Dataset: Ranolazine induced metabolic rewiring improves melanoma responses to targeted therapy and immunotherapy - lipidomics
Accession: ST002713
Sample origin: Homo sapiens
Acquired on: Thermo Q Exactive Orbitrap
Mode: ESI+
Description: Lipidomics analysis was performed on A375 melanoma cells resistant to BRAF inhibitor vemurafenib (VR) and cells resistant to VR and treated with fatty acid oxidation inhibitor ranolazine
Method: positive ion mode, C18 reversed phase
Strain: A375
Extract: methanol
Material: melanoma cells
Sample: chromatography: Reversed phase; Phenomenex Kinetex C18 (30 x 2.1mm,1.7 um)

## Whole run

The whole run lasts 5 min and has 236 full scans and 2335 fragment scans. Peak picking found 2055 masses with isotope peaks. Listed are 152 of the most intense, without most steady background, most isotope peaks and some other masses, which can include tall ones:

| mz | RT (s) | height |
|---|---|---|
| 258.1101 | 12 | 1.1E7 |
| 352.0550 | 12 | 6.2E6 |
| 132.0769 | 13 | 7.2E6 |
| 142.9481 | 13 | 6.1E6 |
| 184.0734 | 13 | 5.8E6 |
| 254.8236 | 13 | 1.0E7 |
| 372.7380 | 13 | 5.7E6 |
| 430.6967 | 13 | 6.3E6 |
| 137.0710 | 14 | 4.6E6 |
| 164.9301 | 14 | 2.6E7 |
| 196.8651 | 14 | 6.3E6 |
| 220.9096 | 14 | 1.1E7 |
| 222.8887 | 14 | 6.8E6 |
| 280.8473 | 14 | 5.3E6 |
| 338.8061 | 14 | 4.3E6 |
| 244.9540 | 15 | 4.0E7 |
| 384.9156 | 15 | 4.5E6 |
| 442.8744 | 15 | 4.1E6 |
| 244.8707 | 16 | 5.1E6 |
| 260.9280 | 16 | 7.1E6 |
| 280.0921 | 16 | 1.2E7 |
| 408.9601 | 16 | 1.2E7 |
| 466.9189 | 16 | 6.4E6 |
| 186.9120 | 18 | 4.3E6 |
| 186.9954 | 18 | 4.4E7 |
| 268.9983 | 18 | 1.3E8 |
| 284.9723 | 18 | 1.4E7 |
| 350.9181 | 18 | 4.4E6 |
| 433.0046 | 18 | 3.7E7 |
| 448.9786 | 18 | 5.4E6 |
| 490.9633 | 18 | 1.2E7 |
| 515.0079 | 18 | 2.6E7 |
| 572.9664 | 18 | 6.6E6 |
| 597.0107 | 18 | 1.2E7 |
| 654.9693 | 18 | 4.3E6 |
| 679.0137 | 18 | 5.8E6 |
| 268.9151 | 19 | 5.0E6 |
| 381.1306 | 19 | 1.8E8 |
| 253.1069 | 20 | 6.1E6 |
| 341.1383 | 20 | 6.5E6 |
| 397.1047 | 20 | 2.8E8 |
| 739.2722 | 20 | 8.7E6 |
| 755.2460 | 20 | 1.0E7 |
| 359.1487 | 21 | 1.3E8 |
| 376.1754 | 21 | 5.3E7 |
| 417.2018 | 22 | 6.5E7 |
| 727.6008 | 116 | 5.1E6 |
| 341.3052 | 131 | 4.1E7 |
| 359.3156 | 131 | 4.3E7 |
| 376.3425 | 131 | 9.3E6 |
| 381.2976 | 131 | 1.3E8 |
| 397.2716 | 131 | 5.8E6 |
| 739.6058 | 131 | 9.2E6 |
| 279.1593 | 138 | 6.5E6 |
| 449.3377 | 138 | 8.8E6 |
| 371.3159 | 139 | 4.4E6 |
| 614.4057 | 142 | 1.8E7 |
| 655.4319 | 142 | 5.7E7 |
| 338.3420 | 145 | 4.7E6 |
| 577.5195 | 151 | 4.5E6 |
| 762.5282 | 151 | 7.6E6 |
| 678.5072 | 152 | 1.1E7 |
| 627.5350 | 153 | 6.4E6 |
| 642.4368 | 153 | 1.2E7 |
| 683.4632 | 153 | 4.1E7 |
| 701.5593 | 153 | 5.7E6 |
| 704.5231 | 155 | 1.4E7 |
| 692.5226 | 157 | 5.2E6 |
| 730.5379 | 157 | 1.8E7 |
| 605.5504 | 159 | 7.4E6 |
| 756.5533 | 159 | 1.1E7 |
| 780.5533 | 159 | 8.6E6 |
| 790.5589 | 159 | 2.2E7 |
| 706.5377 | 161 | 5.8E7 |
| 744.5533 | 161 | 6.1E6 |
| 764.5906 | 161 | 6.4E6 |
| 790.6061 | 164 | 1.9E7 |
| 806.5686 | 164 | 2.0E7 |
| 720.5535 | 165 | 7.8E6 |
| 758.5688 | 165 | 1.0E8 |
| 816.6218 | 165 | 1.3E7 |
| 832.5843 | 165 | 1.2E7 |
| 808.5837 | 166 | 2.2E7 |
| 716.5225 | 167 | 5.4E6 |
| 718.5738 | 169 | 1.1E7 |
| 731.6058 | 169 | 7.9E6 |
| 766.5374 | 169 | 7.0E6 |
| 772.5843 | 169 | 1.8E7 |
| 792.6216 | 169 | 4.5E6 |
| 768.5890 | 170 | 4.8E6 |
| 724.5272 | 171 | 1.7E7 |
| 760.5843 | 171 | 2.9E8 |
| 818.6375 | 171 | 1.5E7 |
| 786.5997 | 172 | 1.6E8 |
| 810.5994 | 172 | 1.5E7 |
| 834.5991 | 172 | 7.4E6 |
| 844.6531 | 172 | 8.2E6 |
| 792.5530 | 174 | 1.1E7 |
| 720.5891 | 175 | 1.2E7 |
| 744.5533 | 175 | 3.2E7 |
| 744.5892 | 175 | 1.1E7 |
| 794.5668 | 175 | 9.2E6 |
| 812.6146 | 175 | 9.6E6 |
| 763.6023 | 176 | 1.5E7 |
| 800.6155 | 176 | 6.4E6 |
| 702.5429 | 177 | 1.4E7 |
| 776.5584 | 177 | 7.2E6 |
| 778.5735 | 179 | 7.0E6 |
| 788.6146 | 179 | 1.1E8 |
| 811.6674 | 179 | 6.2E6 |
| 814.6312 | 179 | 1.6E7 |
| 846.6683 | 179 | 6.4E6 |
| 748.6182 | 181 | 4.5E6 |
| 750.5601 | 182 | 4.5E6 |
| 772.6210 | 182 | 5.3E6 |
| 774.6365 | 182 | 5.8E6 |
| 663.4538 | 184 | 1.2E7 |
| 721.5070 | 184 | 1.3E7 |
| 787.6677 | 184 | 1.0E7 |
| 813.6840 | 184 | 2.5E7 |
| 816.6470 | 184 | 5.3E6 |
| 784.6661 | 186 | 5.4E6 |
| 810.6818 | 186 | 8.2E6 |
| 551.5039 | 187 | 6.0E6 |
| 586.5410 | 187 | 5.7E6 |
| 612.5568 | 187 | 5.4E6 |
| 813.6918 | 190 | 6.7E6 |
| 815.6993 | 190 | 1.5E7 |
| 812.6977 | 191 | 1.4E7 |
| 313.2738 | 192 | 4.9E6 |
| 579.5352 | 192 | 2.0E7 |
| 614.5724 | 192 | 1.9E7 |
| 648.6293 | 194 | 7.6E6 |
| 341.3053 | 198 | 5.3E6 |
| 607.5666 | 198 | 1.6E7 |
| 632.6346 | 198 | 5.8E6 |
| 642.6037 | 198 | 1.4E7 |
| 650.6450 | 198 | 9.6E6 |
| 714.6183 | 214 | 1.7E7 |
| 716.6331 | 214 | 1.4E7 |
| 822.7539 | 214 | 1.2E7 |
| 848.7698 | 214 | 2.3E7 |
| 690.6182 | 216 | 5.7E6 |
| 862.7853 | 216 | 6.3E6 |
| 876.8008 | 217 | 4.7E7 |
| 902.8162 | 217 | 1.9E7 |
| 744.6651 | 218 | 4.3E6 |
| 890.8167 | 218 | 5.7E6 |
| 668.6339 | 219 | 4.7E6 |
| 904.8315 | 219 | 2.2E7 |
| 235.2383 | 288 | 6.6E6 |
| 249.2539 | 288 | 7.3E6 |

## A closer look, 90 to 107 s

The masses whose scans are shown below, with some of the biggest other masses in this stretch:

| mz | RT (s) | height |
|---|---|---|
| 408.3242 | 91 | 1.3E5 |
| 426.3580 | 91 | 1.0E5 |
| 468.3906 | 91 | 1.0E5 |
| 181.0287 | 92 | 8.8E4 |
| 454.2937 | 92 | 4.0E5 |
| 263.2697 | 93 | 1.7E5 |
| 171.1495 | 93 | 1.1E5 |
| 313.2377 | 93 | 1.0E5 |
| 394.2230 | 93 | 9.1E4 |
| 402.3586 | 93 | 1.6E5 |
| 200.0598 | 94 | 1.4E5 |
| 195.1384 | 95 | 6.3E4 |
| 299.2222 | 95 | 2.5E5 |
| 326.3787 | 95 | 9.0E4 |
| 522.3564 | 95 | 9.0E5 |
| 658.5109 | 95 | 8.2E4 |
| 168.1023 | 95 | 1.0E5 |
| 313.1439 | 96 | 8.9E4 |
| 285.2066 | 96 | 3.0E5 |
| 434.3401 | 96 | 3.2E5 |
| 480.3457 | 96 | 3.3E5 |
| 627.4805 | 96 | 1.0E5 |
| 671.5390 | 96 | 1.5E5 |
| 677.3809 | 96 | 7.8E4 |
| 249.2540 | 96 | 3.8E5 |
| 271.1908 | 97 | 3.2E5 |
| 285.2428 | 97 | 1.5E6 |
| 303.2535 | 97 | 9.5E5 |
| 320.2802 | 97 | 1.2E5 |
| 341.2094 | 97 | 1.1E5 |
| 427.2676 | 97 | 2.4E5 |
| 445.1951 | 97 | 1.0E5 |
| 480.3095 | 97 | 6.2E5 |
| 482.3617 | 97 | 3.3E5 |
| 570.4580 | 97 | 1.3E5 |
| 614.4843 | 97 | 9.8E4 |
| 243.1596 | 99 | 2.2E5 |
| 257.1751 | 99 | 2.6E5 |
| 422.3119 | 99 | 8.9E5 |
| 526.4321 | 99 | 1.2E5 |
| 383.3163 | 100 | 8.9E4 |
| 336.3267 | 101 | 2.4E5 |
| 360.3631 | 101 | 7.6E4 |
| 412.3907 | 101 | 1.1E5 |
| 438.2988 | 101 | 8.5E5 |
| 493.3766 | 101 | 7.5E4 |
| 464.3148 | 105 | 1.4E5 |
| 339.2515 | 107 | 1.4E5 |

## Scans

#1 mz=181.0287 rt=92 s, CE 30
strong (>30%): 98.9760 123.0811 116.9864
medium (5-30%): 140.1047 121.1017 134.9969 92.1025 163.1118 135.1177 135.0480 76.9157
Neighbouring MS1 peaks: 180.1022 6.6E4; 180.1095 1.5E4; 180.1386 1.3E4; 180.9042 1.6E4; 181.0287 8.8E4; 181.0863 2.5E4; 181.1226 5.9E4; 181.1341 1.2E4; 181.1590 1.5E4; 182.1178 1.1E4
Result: Reads as calcium adduct ion (CaC6H9N2O2+). Confidence 0.53. The spectrum may be mixed.

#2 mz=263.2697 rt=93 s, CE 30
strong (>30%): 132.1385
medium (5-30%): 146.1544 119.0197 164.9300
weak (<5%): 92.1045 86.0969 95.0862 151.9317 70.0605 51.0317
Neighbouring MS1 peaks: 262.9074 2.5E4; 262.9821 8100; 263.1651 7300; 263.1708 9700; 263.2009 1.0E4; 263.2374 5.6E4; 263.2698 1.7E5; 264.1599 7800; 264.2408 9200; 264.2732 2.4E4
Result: Tentative composition C14H35N2O2+. This scan alone may not settle the call. Confidence 0.82.
Peak assignments:
- 86.0969 = C5H12N+
- 95.0862 = C7H11+
- 132.1385 = C7H18NO+
- 146.1544 = C8H20NO+

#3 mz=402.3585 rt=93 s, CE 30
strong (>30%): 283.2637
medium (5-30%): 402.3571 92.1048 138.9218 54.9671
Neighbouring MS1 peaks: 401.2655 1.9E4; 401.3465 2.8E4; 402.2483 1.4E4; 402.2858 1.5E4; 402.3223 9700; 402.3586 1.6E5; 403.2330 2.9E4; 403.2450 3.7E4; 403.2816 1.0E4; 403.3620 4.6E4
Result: Tentative composition C23H48NO4+. This scan alone may not settle the call. Confidence 0.71.
Peak assignments:
- 283.2637 = C18H35O2+
- 402.3571 = precursor

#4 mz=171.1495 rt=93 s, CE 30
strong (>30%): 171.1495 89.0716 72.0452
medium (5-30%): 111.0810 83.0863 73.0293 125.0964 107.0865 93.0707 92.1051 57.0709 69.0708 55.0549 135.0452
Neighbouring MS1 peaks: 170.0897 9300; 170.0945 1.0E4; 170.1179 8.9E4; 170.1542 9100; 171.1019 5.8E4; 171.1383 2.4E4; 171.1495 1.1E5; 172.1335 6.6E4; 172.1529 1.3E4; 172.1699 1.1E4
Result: [M+H]+ of C9H18N2O; best candidate, uncertain: 3-Cyclohexyl-1,1-dimethylurea, CN(C)C(=O)NC1CCCCC1. Confidence 0.63.
Peak assignments:
- 55.0549 = C4H7+
- 57.0709 = C4H9+
- 69.0708 = C5H9+
- 72.0452 = C3H6NO+ loss of C6H13N
- 83.0863 = C6H11+ loss of C3H8N2O
- 89.0716 = C3H9N2O+ loss of C6H10
- 93.0707 = C7H9+
- 107.0865 = C8H11+
- 111.0810 = C7H11O+ loss of C2H8N2
- 125.0964 = C8H13O+ loss of CH6N2
- 171.1495 = precursor
Chance of each structure for C9H18N2O [M+H]+:
- 0.63 3-Cyclohexyl-1,1-dimethylurea, CN(C)C(=O)NC1CCCCC1
- 0.37 other

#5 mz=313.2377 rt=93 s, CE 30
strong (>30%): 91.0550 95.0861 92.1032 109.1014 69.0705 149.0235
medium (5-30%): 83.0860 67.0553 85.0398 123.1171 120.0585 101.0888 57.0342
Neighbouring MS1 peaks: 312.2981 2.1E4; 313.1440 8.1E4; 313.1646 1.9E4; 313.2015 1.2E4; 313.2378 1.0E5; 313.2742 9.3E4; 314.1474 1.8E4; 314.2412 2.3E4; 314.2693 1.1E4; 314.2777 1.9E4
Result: C18H33O4+; most likely C18H32O4 as [M+H]+. No structure assigned. Confidence 0.71. The spectrum may be mixed.
Peak assignments:
- 57.0342 = C3H5O+
- 67.0553 = C5H7+
- 69.0705 = C5H9+
- 83.0860 = C6H11+
- 91.0550 = C7H7+
- 95.0861 = C7H11+
- 109.1014 = C8H13+
- 120.0585 = C8H8O+•
- 123.1171 = C9H15+

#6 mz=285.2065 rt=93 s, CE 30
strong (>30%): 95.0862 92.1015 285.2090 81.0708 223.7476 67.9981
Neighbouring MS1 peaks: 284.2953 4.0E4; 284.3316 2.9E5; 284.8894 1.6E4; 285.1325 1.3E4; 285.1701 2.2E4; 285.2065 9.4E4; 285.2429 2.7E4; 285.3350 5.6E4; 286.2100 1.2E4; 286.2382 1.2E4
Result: Tentative composition C16H29O4+. This scan alone may not settle the call. The spectrum may be mixed.

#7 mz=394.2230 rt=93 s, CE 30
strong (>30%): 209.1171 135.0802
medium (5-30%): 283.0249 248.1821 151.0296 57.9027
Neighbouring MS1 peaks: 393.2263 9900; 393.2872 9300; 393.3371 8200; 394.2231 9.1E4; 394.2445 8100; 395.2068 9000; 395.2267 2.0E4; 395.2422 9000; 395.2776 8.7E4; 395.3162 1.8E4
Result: Composition C21H32NO6+; not identified further. This scan alone may not settle the call.

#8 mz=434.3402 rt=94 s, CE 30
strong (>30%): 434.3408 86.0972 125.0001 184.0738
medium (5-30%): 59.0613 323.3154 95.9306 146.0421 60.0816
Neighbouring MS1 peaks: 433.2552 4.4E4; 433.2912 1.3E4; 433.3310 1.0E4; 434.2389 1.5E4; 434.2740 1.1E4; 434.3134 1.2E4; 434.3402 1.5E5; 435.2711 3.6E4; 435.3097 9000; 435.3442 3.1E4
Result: C23H49NO4P+; most likely C23H48NO4P as [M+H]+. No structure assigned. Confidence 0.80. Class: Organonitrogen compounds.
Peak assignments:
- 60.0816 = C3H10N+
- 86.0972 = C5H12N+
- 125.0001 = C2H6O4P+
- 184.0738 = C5H15NO4P+
- 434.3408 = precursor

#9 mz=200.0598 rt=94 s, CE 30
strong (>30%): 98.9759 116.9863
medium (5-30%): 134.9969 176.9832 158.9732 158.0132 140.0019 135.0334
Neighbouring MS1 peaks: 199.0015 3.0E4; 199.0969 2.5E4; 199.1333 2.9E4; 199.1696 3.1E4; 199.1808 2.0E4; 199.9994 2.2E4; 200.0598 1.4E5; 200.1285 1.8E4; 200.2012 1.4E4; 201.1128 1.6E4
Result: Reads as calcium adduct ion (CaC7H14NO3+). Confidence 0.78.

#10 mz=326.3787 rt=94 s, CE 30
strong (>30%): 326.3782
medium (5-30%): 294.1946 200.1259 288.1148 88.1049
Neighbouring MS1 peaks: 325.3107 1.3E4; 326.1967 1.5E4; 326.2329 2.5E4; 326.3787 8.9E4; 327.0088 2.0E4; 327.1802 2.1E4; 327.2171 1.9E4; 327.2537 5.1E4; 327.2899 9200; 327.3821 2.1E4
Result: Tentative composition C22H48N+.

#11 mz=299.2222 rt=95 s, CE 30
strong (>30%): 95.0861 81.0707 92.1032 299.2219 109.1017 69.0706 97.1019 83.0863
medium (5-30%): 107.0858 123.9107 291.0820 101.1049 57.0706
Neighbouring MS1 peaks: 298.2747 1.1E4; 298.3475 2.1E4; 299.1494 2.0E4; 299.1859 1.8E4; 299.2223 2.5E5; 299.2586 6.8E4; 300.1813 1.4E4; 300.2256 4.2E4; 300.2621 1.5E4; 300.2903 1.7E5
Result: Tentative composition C17H31O4+. Confidence 0.54.
Peak assignments:
- 57.0706 = C4H9+
- 69.0706 = C5H9+
- 81.0707 = C6H9+
- 83.0863 = C6H11+
- 95.0861 = C7H11+
- 97.1019 = C7H13+
- 107.0858 = C8H11+
- 109.1017 = C8H13+
- 299.2219 = precursor

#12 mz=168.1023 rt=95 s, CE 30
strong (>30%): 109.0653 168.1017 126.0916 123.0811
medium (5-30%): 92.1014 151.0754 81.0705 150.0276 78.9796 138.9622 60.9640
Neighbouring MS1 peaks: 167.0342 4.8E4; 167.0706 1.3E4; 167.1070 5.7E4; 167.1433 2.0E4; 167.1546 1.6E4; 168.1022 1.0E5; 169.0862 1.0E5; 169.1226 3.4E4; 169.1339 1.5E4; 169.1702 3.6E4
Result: C9H14NO2+; most likely C9H13NO2 as [M+H]+. No structure assigned. Confidence 0.75.
Peak assignments:
- 81.0705 = C6H9+ loss of C3H5NO2
- 109.0653 = C7H9O+ loss of C2H5NO
- 123.0811 = C8H11O+ loss of CH3NO
- 126.0916 = C7H12NO+ loss of C2H2O
- 151.0754 = C9H11O2+ loss of NH3
- 168.1017 = precursor
Chance of each structure:
- 0.48 Azaspirodecanedione, O=C1CC2(CCCC2)CC(=O)N1 as [M+H]+
- 0.12 p-Tolyl acetate, CC(=O)Oc1ccc(C)cc1 as [M+NH4]+
- 0.04 o-Tolyl acetate, CC(=O)Oc1ccccc1C as [M+NH4]+
- 0.36 other

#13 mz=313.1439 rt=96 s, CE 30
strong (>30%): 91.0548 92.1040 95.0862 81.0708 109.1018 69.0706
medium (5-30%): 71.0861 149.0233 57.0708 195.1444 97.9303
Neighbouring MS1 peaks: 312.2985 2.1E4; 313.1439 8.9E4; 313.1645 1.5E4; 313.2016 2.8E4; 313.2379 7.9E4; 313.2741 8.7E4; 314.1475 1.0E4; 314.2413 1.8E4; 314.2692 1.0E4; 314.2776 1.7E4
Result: Tentative composition C19H21O4+. Confidence 0.75. The spectrum may be mixed.
Peak assignments:
- 57.0708 = C4H9+
- 69.0706 = C5H9+
- 71.0861 = C5H11+
- 81.0708 = C6H9+
- 91.0548 = C7H7+
- 95.0862 = C7H11+
- 109.1018 = C8H13+
- 149.0233 = C8H5O3+
Chance of each structure for C19H20O4 [M+H]+:
- 0.43 Benzyl butyl phthalate, CCCCOC(=O)c1ccccc1C(=O)OCc1ccccc1
- 0.57 other

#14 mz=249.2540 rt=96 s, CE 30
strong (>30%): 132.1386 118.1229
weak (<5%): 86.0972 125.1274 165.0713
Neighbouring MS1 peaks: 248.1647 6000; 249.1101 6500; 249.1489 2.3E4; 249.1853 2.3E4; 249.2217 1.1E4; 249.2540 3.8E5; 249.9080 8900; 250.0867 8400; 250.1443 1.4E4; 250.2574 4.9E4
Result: Low-mass fragments fit 132.1386 C7H18NO+, 118.1229 C6H16NO+.

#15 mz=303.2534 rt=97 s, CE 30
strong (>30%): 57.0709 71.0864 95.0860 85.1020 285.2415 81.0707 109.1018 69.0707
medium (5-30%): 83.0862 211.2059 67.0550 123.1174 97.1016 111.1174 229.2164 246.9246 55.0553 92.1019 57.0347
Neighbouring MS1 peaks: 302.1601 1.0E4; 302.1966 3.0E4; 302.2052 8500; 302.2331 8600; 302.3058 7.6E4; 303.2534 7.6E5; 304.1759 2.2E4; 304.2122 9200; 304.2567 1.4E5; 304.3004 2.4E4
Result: MG 14:0, C17H34O4, [M+H]+ (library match).
Peak assignments:
- 55.0553 = C4H7+
- 57.0347 = C3H5O+
- 57.0709 = C4H9+
- 67.0550 = C5H7+
- 69.0707 = C5H9+
- 71.0864 = C5H11+
- 81.0707 = C6H9+
- 83.0862 = C6H11+
- 85.1020 = C6H13+
- 95.0860 = C7H11+
- 97.1016 = C7H13+
- 109.1018 = C8H13+
- 111.1174 = C8H15+
- 123.1174 = C9H15+
- 211.2059 = C14H27O+ loss of C3H8O3

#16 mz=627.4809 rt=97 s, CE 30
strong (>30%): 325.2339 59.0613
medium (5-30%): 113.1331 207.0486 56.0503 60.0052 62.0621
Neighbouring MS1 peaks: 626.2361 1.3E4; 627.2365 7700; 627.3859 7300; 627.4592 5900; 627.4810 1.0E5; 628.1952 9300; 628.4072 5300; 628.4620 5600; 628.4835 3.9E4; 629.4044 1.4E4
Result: Comes out with scan 15, and the two masses fit one molecule, C17H34O4, as [M+H]+ there and [2M+Na]+ here. That would make the ion C34H68NaO8+.

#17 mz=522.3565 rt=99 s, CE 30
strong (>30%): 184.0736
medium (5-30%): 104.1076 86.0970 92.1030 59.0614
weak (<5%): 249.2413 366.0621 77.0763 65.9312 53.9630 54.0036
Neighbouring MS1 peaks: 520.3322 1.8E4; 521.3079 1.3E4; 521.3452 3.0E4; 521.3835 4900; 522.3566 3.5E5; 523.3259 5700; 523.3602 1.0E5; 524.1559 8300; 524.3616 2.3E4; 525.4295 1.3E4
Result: Fragments are those of a lysophosphatidylcholine. Mass fits LPC 18:1, C26H52NO7P, as [M+H]+.
Peak assignments:
- 86.0970 = C5H12N+
- 104.1076 = C5H14NO+
- 184.0736 = C5H15NO4P+

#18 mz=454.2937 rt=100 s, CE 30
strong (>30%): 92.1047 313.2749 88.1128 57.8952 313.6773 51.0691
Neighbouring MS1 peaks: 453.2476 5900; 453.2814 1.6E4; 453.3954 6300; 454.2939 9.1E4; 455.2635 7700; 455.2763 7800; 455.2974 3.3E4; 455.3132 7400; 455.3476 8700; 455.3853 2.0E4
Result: [M+H]+ of LPE 16:0, C21H44NO7P (rule-based lipid annotation).
Peak assignments:
- 88.1128 = C5H14N+
- 313.2749 = C19H37O3+

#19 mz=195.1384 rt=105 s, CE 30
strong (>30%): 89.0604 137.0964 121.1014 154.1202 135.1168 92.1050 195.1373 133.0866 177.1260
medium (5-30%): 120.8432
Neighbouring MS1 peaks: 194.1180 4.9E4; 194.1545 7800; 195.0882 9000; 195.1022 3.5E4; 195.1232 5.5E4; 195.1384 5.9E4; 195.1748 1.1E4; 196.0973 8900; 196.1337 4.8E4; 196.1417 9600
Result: C12H19O2+; most likely C12H18O2 as [M+H]+. No structure assigned. Confidence 0.97.
Peak assignments:
- 121.1014 = C9H13+ loss of C3H6O2
- 135.1168 = C10H15+ loss of C2H4O2
- 137.0964 = C9H13O+ loss of C3H6O
- 195.1373 = precursor
Chance of each structure for C12H18O2 [M+H]+:
- 0.10 C=C(C)C1CC=C(C)C(OC(C)=O)C1
- 0.90 other

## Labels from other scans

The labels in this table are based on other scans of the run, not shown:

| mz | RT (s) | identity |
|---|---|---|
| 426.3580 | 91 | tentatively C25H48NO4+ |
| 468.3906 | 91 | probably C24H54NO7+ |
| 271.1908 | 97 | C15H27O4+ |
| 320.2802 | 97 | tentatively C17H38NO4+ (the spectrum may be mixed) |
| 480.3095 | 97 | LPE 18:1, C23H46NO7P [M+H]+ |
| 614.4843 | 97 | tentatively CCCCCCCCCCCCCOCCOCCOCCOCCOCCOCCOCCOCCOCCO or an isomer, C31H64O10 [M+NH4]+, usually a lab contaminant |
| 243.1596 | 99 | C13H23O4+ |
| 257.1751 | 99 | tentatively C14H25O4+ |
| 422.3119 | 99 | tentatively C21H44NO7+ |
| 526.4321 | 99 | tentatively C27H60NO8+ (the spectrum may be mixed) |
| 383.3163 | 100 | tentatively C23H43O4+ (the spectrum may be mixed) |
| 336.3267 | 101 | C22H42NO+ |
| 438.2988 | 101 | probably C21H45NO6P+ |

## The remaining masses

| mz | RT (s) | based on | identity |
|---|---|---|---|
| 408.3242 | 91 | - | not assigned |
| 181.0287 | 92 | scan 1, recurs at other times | probably a calcium adduct ion (perhaps background, or a peak's tail) |
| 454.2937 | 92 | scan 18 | LPE 16:0, C21H44NO7P [M+H]+ |
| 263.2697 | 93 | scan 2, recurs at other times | tentatively C14H35N2O2+ (perhaps background, or a peak's tail) |
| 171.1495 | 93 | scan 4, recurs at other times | tentatively 3-Cyclohexyl-1,1-dimethylurea, C9H18N2O [M+H]+ (perhaps background, or a peak's tail) |
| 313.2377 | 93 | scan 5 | probably C18H32O4 [M+H]+ (the spectrum may be mixed) |
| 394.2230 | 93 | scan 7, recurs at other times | probably C21H32NO6+ (perhaps background, or a peak's tail) |
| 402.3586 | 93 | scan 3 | tentatively C23H48NO4+ |
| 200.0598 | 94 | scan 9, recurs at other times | probably a calcium adduct ion (perhaps background, or a peak's tail) |
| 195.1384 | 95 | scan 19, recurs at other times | probably C12H18O2 [M+H]+ (perhaps background, or a peak's tail) |
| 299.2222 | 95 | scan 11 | tentatively C17H31O4+ |
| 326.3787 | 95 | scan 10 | tentatively C22H48N+ |
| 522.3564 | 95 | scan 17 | LPC 18:1, C26H52NO7P [M+H]+ |
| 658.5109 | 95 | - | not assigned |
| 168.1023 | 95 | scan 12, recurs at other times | probably C9H13NO2 [M+H]+ (perhaps background, or a peak's tail) |
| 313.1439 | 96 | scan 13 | tentatively C19H21O4+ (the spectrum may be mixed) |
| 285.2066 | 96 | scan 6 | tentatively C16H29O4+ (the spectrum may be mixed) |
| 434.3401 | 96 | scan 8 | probably C23H48NO4P [M+H]+ |
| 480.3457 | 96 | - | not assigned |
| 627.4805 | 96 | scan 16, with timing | probably [2M+Na]+ of the molecule that gives 303.2535 (putatively MG 14:0) |
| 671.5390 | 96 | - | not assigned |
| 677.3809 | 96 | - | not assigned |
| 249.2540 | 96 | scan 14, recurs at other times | not assigned (perhaps background, or a peak's tail) |
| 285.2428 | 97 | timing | probably [M+H-H2O]+ of the molecule that gives 303.2535 (putatively MG 14:0) |
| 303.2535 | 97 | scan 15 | putatively MG 14:0, C17H34O4 [M+H]+ |
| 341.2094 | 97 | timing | probably [M+K]+ of the molecule that gives 303.2535 (putatively MG 14:0) |
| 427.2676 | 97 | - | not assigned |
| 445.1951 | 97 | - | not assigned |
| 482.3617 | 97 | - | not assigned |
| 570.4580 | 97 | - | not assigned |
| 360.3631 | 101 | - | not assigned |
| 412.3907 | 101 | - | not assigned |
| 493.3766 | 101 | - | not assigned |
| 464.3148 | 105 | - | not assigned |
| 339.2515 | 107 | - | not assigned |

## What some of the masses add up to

- At 97 s, 4 masses probably come from one molecule, putatively MG 14:0 (C17H34O4): 303.2535 [M+H]+, 341.2094 [M+K]+, 285.2428 [M+H-H2O]+ and 627.4805 [2M+Na]+.